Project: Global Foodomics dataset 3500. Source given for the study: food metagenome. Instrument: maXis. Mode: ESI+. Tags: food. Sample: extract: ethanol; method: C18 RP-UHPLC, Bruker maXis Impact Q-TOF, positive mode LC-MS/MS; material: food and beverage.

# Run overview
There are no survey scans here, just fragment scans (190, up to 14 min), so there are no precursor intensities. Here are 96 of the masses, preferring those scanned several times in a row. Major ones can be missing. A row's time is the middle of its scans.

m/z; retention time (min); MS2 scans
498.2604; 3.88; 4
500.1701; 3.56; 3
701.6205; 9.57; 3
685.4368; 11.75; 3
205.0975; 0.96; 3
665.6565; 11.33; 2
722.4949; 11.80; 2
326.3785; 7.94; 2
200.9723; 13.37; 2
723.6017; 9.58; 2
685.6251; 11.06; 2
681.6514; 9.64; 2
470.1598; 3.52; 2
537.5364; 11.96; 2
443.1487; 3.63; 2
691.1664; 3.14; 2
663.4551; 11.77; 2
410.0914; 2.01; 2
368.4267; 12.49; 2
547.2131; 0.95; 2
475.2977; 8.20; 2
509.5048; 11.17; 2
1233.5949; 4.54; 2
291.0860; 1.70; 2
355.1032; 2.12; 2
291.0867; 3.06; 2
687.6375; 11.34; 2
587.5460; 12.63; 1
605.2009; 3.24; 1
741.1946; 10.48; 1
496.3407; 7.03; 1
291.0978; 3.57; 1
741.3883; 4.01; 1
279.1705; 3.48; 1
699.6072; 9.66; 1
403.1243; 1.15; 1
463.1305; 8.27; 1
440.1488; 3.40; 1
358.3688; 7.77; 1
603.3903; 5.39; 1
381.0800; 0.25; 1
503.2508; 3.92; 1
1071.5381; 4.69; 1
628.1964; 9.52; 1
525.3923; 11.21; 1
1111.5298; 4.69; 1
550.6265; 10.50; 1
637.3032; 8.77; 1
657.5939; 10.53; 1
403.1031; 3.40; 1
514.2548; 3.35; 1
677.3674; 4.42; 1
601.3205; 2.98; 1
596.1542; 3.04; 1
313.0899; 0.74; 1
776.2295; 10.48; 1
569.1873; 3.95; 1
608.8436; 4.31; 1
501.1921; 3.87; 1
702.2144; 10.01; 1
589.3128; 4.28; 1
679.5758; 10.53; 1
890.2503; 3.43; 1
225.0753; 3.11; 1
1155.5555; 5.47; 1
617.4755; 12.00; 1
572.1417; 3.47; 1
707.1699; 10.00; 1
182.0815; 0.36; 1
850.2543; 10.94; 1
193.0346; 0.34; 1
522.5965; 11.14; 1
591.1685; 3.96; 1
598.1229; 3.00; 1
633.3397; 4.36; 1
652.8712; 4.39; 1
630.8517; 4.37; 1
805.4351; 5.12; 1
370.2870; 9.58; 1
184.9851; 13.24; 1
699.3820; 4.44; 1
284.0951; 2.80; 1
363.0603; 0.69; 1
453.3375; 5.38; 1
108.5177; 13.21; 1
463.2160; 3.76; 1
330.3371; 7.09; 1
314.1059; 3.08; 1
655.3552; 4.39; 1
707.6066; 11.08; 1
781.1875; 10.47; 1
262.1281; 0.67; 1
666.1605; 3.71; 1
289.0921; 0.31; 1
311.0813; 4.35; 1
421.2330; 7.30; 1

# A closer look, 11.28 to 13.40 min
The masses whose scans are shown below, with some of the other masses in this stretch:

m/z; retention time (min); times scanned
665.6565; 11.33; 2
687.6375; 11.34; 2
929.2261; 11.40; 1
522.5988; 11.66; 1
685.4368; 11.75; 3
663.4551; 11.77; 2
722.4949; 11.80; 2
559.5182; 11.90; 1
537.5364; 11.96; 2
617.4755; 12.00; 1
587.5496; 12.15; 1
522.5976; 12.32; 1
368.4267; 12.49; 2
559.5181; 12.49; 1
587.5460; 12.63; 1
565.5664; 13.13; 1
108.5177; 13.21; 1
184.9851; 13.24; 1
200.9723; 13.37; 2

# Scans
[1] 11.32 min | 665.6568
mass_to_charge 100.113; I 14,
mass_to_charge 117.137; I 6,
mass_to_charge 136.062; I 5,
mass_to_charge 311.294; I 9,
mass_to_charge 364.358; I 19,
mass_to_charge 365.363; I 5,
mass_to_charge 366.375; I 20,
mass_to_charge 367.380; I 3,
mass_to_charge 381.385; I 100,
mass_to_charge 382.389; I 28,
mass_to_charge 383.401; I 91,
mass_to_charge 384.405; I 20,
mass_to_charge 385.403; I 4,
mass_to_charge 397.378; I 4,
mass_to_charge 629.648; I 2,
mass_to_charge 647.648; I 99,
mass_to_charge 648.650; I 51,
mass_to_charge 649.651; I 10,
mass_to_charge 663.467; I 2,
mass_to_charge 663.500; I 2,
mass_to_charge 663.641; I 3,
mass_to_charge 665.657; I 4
Ion C42H85N2O3+, likely [M+H]+ of C42H84N2O3; structure open. Class: Fatty Acyls.
Ranked candidates for C42H84N2O3 [M+H]+:
19% CCCCCCCCCCCCCCCCCC(=O)NCCCCCCNC(=O)CCCCCCCCCCC(O)CCCCCC (in silico)
81% something else
Peak assignments:
m/z 100.113 C6H14N+
m/z 364.358 C24H46NO+
m/z 381.385 C24H49N2O+
m/z 383.401 C24H51N2O+
m/z 647.648 C42H83N2O2+ (H2O lost)
m/z 665.657 precursor

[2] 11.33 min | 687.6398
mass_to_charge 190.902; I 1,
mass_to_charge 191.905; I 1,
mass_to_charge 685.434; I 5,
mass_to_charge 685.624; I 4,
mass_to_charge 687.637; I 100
Elutes with scan 1, and the two masses fit one molecule, C42H84N2O3, as [M+H]+ there and [M+Na]+ here. The ion is then C42H84N2NaO3+.

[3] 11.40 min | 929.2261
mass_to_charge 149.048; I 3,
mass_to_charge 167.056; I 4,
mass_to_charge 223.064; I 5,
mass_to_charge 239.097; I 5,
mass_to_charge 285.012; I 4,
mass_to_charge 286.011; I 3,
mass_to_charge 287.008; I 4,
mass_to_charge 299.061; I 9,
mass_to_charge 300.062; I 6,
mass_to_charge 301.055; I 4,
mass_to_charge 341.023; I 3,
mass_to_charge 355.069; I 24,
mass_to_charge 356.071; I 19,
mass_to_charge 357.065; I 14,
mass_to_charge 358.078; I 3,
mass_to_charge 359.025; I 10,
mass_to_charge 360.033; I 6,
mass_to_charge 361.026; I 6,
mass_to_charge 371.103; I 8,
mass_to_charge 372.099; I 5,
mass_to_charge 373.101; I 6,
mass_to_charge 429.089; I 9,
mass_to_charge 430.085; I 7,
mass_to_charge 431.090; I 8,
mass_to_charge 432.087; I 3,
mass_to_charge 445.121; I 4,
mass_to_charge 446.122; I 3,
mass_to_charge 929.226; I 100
Reads as siloxane background ion.

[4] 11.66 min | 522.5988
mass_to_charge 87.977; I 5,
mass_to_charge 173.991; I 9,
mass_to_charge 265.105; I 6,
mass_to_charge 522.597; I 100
Best ion formula, uncertain: C36H76N+.

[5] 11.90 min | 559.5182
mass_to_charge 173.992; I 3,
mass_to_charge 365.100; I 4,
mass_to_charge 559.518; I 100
The ion is C34H68N2NaO2+. Another ion of the same compound would help confirm this.

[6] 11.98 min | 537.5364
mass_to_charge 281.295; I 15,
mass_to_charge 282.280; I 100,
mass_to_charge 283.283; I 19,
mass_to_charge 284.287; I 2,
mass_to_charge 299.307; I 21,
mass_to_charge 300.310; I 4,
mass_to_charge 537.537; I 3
Tentatively N-[2-(hexadecanoylamino)ethyl]hexadecanamide, CCCCCCCCCCCCCCCC(=O)NCCNC(=O)CCCCCCCCCCCCCCC or a related isomer (C34H68N2O2, [M+H]+). Class: Fatty Acyls.
Peak assignments:
m/z 281.295 C18H37N2+
m/z 282.280 C18H36NO+
m/z 299.307 C18H39N2O+
m/z 537.537 precursor

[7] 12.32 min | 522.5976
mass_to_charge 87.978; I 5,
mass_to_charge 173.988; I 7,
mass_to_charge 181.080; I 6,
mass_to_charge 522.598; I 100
Best ion formula, uncertain: C36H76N+.

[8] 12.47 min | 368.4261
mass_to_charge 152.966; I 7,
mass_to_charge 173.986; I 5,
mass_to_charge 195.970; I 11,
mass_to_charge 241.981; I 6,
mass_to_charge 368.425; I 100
Best ion formula, uncertain: C25H54N+.

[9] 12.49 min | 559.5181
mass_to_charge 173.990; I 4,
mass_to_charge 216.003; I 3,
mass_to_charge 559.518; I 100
Reads as inorganic or metal-containing ion. A better scan would help confirm this.

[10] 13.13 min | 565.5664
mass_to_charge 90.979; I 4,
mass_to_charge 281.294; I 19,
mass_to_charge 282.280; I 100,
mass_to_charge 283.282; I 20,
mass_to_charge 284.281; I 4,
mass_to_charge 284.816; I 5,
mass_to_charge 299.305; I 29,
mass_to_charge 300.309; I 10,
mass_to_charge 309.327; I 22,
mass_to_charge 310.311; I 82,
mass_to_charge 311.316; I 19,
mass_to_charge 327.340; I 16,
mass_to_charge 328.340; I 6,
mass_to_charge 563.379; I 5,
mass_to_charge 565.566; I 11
Best ion formula, uncertain: C36H73N2O2+. The call may need more than this one scan.
Ranked candidates for C36H72N2O2 [M+H]+:
10% N-[2-(hexadecanoylamino)ethyl]octadecanamide, CCCCCCCCCCCCCCCCCC(=O)NCCNC(=O)CCCCCCCCCCCCCCC
4% CCCCCCCCCCCCCCCC(=O)NCCN(CC)C(=O)CCCCCCCCCCCCCCC (in silico)
86% something else
Peak assignments:
m/z 282.280 C18H36NO+
m/z 309.327 C20H41N2+
m/z 310.311 C20H40NO+
m/z 565.566 precursor

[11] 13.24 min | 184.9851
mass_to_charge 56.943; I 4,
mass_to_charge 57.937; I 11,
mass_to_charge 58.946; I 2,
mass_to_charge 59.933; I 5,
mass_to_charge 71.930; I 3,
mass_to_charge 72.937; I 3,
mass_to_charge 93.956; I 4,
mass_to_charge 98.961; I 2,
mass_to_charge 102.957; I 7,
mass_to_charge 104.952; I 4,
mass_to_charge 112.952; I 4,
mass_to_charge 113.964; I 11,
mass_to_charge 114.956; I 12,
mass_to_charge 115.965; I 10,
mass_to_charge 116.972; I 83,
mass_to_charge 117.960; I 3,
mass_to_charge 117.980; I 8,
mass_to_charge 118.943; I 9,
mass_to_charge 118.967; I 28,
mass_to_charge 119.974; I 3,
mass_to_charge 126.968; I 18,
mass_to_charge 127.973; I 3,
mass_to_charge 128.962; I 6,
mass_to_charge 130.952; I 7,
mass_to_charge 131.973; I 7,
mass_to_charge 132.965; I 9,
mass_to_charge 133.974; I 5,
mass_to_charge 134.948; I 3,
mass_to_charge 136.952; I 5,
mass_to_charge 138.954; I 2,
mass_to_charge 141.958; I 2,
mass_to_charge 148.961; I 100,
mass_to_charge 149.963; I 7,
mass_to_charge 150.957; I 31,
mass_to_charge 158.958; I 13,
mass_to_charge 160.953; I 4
Reads as inorganic or metal-containing ion.

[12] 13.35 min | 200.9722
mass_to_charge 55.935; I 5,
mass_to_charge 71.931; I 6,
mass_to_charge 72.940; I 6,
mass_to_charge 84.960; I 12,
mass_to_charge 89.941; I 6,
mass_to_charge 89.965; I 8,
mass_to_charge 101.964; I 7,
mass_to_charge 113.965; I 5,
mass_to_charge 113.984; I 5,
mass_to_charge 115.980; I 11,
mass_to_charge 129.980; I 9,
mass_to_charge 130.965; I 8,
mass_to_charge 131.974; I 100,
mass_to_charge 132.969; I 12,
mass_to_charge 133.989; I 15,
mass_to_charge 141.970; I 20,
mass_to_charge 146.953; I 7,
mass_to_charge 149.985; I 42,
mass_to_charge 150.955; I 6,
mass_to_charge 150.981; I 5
Reads as inorganic or metal-containing ion.

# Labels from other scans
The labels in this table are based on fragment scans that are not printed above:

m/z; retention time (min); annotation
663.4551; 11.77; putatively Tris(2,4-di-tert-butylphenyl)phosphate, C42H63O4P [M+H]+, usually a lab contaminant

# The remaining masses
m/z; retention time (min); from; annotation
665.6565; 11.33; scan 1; probably C42H84N2O3 [M+H]+
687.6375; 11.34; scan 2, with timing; probably [M+Na]+ of the molecule that gives 665.6565 (C42H84N2O3)
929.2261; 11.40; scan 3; probably a siloxane background ion
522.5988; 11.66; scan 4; tentatively C36H76N+
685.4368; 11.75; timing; probably [M+Na]+ of the molecule that gives 663.4551 (putatively Tris(2,4-di-tert-butylphenyl)phosphate), usually a lab contaminant
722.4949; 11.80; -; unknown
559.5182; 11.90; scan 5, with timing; probably [M+Na]+ of the molecule that gives 537.5364 (tentatively N-[2-(hexadecanoylamino)ethyl]hexadecanamide or an isomer), usually a lab contaminant
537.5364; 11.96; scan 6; tentatively N-[2-(hexadecanoylamino)ethyl]hexadecanamide or an isomer, C34H68N2O2 [M+H]+, usually a lab contaminant
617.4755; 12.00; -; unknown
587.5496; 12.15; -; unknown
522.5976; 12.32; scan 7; tentatively C36H76N+
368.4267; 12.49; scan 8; tentatively C25H54N+
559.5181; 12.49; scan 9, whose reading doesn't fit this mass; unknown
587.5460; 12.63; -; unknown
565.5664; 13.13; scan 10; tentatively C36H73N2O2+
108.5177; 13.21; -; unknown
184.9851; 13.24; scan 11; probably an inorganic or metal-containing ion
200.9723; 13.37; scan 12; probably an inorganic or metal-containing ion

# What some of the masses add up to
- At 11.33 min, 2 masses probably come from one molecule, C42H84N2O3: 665.6565 [M+H]+ and 687.6375 [M+Na]+.
- At 11.77 min, 2 masses probably come from one molecule, putatively Tris(2,4-di-tert-butylphenyl)phosphate (C42H63O4P), usually a lab contaminant: 663.4551 [M+H]+ and 685.4368 [M+Na]+.
- At 11.96 min, 2 masses probably come from one molecule, tentatively N-[2-(hexadecanoylamino)ethyl]hexadecanamide or an isomer (C34H68N2O2), usually a lab contaminant: 537.5364 [M+H]+ and 559.5182 [M+Na]+.